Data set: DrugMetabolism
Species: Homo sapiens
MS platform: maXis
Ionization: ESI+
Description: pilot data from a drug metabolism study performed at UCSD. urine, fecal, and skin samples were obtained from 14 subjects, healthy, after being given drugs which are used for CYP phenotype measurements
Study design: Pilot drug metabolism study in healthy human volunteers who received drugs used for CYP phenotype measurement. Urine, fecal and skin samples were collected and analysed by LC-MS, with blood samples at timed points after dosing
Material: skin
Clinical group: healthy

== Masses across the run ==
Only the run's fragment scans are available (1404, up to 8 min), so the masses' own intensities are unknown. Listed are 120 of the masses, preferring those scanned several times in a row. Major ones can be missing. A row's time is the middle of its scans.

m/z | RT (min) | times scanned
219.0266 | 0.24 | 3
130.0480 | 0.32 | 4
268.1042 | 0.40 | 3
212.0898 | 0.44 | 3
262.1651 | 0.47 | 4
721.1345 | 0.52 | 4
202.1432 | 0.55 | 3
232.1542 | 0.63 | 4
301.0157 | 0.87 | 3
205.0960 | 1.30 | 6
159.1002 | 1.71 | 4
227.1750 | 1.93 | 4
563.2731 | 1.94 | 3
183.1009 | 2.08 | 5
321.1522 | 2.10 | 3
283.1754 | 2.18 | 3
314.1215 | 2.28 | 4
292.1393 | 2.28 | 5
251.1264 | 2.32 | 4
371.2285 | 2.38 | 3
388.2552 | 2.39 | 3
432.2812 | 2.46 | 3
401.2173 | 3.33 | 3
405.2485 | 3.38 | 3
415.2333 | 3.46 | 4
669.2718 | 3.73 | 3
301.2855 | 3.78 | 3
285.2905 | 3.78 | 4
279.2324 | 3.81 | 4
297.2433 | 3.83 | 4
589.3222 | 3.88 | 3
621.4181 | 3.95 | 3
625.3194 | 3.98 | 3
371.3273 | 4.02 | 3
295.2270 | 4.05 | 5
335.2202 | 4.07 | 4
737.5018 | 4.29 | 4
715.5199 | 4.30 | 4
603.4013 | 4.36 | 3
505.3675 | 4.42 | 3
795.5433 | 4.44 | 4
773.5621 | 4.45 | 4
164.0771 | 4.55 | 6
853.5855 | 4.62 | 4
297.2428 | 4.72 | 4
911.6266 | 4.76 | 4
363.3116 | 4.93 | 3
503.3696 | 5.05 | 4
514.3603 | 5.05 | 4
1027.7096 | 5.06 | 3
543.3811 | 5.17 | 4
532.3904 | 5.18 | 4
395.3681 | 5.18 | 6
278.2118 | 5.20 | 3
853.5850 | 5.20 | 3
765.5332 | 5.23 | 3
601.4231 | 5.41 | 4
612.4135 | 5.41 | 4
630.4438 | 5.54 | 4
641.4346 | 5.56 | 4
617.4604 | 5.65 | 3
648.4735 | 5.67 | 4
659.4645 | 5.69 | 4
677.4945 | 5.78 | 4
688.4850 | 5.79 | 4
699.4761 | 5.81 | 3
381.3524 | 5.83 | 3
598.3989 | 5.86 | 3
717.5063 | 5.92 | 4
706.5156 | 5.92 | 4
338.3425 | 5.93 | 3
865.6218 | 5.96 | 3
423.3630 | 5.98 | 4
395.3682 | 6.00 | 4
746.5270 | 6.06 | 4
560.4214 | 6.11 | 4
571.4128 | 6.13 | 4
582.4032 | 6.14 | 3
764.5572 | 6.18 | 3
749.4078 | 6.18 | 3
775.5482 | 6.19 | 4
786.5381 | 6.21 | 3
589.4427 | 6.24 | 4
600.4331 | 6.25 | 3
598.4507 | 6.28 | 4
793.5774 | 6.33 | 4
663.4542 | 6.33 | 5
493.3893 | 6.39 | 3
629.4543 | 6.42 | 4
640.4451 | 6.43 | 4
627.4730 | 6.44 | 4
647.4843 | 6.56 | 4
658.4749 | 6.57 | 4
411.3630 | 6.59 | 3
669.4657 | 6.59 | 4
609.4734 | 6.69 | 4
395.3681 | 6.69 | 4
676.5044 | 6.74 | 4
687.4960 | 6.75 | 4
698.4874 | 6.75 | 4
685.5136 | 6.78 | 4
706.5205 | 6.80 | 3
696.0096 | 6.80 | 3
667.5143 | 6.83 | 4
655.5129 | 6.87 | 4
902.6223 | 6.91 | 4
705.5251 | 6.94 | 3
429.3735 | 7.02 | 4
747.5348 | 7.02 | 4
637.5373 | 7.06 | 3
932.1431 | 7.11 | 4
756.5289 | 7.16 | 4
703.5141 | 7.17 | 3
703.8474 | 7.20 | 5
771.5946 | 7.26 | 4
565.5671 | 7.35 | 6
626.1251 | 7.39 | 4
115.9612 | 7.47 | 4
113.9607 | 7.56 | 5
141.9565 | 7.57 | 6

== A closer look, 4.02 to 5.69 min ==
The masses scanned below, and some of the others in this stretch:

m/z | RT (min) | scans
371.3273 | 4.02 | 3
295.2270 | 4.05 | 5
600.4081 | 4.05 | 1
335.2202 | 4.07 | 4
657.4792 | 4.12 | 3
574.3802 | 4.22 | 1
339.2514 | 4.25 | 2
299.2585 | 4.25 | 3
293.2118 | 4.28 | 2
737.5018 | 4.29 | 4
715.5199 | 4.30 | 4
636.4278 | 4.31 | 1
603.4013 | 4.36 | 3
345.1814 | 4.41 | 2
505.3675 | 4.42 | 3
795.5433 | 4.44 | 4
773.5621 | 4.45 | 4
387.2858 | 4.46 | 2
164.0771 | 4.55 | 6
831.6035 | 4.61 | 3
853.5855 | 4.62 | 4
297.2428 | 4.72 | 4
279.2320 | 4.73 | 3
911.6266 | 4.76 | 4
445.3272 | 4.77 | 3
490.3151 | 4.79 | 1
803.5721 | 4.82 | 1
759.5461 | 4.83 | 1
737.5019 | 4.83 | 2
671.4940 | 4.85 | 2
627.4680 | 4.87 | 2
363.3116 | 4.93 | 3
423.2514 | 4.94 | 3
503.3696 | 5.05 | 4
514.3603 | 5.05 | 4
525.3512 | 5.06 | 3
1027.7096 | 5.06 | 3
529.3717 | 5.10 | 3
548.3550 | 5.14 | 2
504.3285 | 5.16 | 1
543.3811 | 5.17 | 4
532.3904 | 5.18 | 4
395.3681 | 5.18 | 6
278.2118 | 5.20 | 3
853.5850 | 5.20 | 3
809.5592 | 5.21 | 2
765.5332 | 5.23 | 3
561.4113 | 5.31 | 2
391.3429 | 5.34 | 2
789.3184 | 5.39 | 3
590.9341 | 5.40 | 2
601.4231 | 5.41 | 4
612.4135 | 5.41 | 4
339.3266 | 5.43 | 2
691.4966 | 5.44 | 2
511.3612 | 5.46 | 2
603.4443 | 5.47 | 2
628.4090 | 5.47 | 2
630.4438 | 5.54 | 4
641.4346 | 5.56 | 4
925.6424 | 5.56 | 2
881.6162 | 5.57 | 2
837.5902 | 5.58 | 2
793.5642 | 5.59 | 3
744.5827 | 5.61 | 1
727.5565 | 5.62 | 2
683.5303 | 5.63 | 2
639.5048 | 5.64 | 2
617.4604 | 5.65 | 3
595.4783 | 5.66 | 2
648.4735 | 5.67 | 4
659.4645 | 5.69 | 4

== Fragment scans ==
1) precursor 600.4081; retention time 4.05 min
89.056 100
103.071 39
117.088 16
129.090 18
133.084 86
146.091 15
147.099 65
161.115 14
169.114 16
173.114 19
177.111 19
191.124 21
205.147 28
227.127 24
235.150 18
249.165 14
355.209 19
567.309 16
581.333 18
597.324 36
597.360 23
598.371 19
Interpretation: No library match. No formula scored well. Low-mass fragments fit 146.091 C5H12N3O2+.

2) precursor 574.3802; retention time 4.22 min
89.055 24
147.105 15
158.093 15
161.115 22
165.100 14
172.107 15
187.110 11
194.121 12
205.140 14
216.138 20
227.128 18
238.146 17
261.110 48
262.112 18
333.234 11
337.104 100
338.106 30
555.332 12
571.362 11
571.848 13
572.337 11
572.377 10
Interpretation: Best ion formula, uncertain: C26H56NO12+. This spectrum alone may not be enough to confirm it. Much of the strong signal is not assigned to this ion.

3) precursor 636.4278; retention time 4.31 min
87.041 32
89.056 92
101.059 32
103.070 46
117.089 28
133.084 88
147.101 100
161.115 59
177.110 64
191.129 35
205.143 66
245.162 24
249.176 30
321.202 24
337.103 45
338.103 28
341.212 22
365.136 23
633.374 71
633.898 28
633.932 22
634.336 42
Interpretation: Best ion formula, uncertain: C32H63NO9P+. This spectrum alone may not be enough to confirm it. (p = 0.62).
Peaks: m/z 101.059 C5H9O2+; m/z 147.101 C7H15O3+; m/z 191.129 C9H19O4+; m/z 205.143 C10H21O4+; m/z 341.212 C22H29O3+; m/z 365.136 C15H26O8P+

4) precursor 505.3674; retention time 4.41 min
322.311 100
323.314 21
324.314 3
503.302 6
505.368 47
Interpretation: Composition C26H53N2O5S+; not identified further. (p = 0.98).
Peaks: m/z 322.311 C21H40NO+; m/z 505.368 precursor
Structure candidates for C26H52N2O5S [M+H]+, most likely first: CCCCCCCCC=CCCCCCCCC(=O)NCCC[N+](C)(C)CC(O)CS(=O)(=O)[O-]: 0.46; not listed: 0.54

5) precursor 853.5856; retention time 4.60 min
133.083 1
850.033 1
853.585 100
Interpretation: Composition C42H86NaO15+; not identified further. Another ion of the same compound would help confirm this.

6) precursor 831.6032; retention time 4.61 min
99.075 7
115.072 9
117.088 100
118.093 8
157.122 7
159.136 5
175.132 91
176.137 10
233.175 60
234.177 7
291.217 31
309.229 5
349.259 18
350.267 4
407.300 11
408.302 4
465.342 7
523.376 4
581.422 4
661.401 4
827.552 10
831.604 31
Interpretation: Composition C42H87O15+; not identified further. (p = 0.93). Likely class: Organooxygen compounds.
Peaks: m/z 157.122 C9H17O2+; m/z 159.136 C9H19O2+; m/z 175.132 C9H19O3+; m/z 233.175 C12H25O4+; m/z 291.217 C15H31O5+; m/z 309.229 C15H33O6+; m/z 349.259 C18H37O6+; m/z 407.300 C21H43O7+; m/z 465.342 C24H49O8+; m/z 831.604 precursor

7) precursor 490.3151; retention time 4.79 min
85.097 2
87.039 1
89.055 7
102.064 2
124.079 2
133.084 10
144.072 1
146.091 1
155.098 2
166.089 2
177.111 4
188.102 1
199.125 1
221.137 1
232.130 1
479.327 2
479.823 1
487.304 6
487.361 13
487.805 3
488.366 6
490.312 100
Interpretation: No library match. No formula scored well. Low-mass fragments fit 146.091 C5H12N3O2+.

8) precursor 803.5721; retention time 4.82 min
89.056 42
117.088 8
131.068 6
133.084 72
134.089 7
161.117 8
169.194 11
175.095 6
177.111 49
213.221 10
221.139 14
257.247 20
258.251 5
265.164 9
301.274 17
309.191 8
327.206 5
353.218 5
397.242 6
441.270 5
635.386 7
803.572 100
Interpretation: Best ion formula, uncertain: C40H83O15+. (p = 0.78).
Peaks: m/z 161.117 C8H17O3+; m/z 169.194 C12H25+; m/z 175.095 C8H15O4+; m/z 177.111 C8H17O4+; m/z 213.221 C14H29O+; m/z 221.139 C10H21O5+; m/z 257.247 C16H33O2+; m/z 265.164 C12H25O6+; m/z 301.274 C18H37O3+; m/z 309.191 C14H29O7+; m/z 353.218 C16H33O8+; m/z 397.242 C18H37O9+; m/z 441.270 C20H41O10+; m/z 635.386 C28H59O15+; m/z 803.572 precursor

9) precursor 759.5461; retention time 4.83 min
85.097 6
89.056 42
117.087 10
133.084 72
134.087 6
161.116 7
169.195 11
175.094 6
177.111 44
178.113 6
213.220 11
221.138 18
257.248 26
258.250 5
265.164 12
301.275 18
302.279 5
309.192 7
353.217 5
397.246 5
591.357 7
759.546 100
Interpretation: Best ion formula, uncertain: C38H79O14+. (p = 0.79). Likely class: Organooxygen compounds.
Peaks: m/z 161.116 C8H17O3+; m/z 169.195 C12H25+; m/z 175.094 C8H15O4+; m/z 177.111 C8H17O4+; m/z 213.220 C14H29O+; m/z 221.138 C10H21O5+; m/z 257.248 C16H33O2+; m/z 265.164 C12H25O6+; m/z 301.275 C18H37O3+; m/z 309.192 C14H29O7+; m/z 353.217 C16H33O8+; m/z 397.246 C18H37O9+; m/z 591.357 C26H55O14+; m/z 759.546 precursor

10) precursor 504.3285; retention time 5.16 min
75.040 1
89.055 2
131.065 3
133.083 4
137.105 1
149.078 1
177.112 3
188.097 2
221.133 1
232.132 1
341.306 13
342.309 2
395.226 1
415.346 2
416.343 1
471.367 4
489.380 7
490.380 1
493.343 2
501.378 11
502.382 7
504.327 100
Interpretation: Best ion formula, uncertain: C29H46NO6+. This spectrum alone may not be enough to confirm it.

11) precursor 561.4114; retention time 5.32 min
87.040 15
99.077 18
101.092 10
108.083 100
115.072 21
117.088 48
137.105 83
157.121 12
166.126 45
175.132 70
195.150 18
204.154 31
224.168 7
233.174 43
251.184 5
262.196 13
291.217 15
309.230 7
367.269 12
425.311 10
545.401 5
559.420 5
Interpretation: Best ion formula, uncertain: C34H57O6+. A better scan would help confirm this. Much of the strong signal is not assigned to this ion.

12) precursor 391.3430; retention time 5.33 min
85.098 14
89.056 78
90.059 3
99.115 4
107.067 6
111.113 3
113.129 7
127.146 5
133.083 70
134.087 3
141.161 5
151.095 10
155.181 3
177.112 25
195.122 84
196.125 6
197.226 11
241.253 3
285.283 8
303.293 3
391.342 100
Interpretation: Best ion formula, uncertain: C22H47O5+. A better scan would help confirm this.

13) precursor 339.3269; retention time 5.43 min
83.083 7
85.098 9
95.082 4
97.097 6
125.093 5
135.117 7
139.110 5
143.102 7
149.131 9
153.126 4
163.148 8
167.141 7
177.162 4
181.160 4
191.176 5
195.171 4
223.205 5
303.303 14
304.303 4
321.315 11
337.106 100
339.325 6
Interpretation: Likely formula C22H42O2 ([M+H]+, ion C22H43O2+). Much of the strong signal is not assigned to this ion.

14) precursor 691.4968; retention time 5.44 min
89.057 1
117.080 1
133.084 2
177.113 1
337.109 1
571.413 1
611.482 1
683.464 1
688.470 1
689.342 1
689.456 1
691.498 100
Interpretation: Best ion formula, uncertain: C35H72NaO11+. Another ion of the same compound would help confirm this.

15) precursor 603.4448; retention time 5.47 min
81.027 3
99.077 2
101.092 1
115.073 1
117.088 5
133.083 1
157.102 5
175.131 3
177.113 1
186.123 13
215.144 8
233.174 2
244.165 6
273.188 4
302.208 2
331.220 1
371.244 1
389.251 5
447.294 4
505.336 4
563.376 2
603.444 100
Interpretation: Best ion formula, uncertain: C31H64NaO9+. (p = 0.51).
Peaks: m/z 157.102 C12H13+; m/z 175.131 C9H19O3+; m/z 215.144 C15H19O+; m/z 233.174 C12H25O4+; m/z 389.251 C18H38NaO7+; m/z 447.294 C21H44NaO8+; m/z 505.336 C24H50NaO9+ loss of C7H14; m/z 603.444 precursor
Structure candidates for C31H64O9 [M+Na]+, most likely first: CCCCCCCOCC(C)OCC(C)OCC(C)OCC(C)OCC(C)OCC(C)OCC(C)OCC(C)O (in silico): 0.11; not listed: 0.89

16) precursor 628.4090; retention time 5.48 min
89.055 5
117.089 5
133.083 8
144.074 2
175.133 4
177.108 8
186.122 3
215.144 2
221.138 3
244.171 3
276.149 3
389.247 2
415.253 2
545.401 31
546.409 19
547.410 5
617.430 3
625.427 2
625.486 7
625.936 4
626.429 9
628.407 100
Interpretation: Best ion formula, uncertain: C29H54N7O8+. This spectrum alone may not be enough to confirm it. (p = 0.58).
Peaks: m/z 175.133 C9H19O3+; m/z 215.144 C15H19O+; m/z 244.171 C16H22NO+; m/z 276.149 C18H18N3+; m/z 545.401 C26H53N6O6+ loss of C3HNO2; m/z 628.407 precursor

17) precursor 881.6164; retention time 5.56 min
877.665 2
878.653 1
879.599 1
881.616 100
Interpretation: Composition C44H90NaO15+; not identified further. Another ion of the same compound would help confirm this.

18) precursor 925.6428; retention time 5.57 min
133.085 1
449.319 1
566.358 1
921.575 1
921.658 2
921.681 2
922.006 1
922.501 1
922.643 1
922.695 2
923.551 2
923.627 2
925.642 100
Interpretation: Best ion formula, uncertain: C46H94NaO16+. Another ion of the same compound would help confirm this.

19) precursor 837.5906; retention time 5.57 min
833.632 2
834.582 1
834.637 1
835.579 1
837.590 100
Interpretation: Best ion formula, uncertain: C42H86NaO14+. Another ion of the same compound would help confirm this.

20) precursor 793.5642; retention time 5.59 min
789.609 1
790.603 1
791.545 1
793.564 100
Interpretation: Best ion formula, uncertain: C40H82NaO13+. Another ion of the same compound would help confirm this.

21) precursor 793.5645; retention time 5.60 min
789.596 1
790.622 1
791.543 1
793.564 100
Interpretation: Best ion formula, uncertain: C40H82NaO13+. Another ion of the same compound would help confirm this.

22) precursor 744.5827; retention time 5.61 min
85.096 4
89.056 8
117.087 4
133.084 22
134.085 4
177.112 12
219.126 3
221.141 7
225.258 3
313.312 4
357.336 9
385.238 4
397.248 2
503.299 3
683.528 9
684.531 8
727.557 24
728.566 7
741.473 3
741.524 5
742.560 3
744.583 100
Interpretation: Composition C38H82NO12+; not identified further. (p = 0.97).
Peaks: m/z 177.112 C8H17O4+; m/z 225.258 C16H33+; m/z 313.312 C20H41O2+; m/z 357.336 C22H45O3+; m/z 385.238 C24H33O4+; m/z 683.528 C36H75O11+ loss of C2H7NO; m/z 684.531 C35H74NO11+ loss of C3H8O; m/z 727.557 C38H79O12+ loss of NH3; m/z 744.583 precursor

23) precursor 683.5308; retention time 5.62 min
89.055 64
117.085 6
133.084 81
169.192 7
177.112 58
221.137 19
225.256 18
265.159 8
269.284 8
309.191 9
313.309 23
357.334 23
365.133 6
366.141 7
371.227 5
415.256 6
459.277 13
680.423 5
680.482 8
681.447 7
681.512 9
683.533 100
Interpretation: Likely formula C36H74O11 ([M+H]+, ion C36H75O11+). (p = 0.83). Likely class: Organooxygen compounds.
Peaks: m/z 177.112 C8H17O4+; m/z 221.137 C10H21O5+; m/z 225.256 C16H33+; m/z 265.159 C19H21O+; m/z 269.284 C18H37O+; m/z 309.191 C14H29O7+; m/z 313.309 C20H41O2+; m/z 357.334 C22H45O3+; m/z 371.227 C16H35O9+; m/z 415.256 C18H39O10+; m/z 459.277 C20H43O11+; m/z 683.533 precursor
Structure candidates for C36H74O11 [M+H]+, most likely first: CCCCCCCCCCCCCCCCOCCOCCOCCOCCOCCOCCOCCOCCOCCOCCO: 0.49; not listed: 0.51

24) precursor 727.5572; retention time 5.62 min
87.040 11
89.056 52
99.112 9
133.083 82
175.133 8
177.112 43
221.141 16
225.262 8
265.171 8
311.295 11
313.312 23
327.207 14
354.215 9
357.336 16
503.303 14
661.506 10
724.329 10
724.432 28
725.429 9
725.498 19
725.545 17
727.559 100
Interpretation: Best ion formula, uncertain: C38H79O12+.

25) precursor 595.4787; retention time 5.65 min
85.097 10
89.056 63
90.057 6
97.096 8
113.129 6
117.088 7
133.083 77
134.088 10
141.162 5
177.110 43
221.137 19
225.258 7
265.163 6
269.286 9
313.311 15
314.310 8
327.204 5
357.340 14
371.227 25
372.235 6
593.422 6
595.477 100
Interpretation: Likely formula C32H66O9 ([M+H]+, ion C32H67O9+).

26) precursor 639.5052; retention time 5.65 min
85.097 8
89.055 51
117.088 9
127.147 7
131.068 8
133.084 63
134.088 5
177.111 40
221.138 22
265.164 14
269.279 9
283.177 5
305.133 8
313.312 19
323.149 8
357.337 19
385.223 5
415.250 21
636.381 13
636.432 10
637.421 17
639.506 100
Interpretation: Likely formula C34H70O10 ([M+H]+, ion C34H71O10+). (p = 0.89). Likely class: Organooxygen compounds.
Peaks: m/z 127.147 C9H19+; m/z 265.164 C12H25O6+; m/z 283.177 C12H27O7+; m/z 313.312 C20H41O2+; m/z 357.337 C22H45O3+; m/z 415.250 C18H39O10+; m/z 639.506 precursor
Structure candidates for C34H70O10 [M+H]+, most likely first: CCCCCCCCCCCCCCCCOCCOCCOCCOCCOCCOCCOCCOCCOCCO: 0.45; not listed: 0.55

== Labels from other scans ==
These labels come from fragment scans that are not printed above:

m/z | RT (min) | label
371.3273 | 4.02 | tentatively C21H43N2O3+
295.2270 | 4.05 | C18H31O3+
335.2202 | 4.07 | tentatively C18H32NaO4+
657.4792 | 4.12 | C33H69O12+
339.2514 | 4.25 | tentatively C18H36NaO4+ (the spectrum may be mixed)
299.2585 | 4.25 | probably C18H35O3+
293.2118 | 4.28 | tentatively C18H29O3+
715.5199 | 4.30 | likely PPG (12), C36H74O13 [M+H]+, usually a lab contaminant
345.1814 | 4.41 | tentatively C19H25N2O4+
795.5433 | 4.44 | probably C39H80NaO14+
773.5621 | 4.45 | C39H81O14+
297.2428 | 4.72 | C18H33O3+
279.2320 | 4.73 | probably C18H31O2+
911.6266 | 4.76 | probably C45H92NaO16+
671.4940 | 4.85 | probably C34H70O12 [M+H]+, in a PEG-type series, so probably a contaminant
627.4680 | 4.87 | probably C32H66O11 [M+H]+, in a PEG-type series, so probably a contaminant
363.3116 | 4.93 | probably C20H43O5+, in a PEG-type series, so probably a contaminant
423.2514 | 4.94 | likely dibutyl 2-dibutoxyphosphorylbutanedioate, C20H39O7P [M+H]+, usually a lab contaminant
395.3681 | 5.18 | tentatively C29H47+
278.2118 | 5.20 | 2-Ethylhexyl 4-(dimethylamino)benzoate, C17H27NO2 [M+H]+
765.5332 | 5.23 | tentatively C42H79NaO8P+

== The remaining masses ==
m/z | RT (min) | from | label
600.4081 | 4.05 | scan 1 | unknown
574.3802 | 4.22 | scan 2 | tentatively C26H56NO12+ (the spectrum may be mixed)
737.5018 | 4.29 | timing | probably [M+Na]+ of the molecule that gives 715.5199 (likely PPG (12)), usually a lab contaminant
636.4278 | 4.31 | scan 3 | tentatively C32H63NO9P+
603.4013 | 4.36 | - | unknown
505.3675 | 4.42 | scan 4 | C26H53N2O5S+
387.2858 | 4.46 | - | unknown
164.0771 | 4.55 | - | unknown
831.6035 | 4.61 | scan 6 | C42H87O15+
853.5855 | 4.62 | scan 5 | probably C42H86NaO15+
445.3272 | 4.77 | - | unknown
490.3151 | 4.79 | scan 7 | unknown
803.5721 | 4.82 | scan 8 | tentatively C40H83O15+, in a PEG-type series, so probably a contaminant
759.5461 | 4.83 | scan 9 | tentatively C38H79O14+, in a PEG-type series, so probably a contaminant
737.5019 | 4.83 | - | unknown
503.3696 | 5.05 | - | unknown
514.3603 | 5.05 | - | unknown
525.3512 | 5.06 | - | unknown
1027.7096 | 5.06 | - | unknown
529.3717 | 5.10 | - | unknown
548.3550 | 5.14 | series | likely an ethoxylated polymer, in a series with steps of C2H4O
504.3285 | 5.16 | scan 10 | tentatively C29H46NO6+, in a PEG-type series, so probably a contaminant
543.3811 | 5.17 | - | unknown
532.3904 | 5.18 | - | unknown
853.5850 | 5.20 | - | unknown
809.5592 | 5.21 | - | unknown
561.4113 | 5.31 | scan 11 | tentatively C34H57O6+ (the spectrum may be mixed)
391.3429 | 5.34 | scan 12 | tentatively C22H47O5+, in a PEG-type series, so probably a contaminant
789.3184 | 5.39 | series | likely an ethoxylated polymer, in a series with steps of C2H4O
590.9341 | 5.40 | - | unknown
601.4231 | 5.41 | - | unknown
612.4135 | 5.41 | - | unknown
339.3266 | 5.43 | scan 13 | probably C22H42O2 [M+H]+ (the spectrum may be mixed)
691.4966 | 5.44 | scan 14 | tentatively C35H72NaO11+, in a PEG-type series, so probably a contaminant
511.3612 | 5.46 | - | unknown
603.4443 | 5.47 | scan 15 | tentatively C31H64NaO9+, in a PEG-type series, so probably a contaminant
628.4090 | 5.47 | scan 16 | tentatively C29H54N7O8+
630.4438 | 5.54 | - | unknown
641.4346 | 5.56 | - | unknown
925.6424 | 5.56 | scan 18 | tentatively C46H94NaO16+
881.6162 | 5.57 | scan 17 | probably C44H90NaO15+
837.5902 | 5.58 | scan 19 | tentatively C42H86NaO14+
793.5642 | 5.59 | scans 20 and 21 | tentatively C40H82NaO13+
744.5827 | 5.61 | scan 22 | C38H82NO12+
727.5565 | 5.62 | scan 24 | tentatively C38H79O12+
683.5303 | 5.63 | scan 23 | probably C36H74O11 [M+H]+
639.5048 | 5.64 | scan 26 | probably C34H70O10 [M+H]+
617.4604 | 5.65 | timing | probably [M+Na]+ of the molecule that gives 595.4783 (C32H66O9)
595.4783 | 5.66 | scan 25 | probably C32H66O9 [M+H]+
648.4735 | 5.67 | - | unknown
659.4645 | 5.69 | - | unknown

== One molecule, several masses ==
- At 4.30 min, 2 masses probably come from one molecule, likely PPG (12) (C36H74O13), usually a lab contaminant: 715.5199 [M+H]+ and 737.5018 [M+Na]+.
- At 5.66 min, 2 masses probably come from one molecule, C32H66O9: 595.4783 [M+H]+ and 617.4604 [M+Na]+.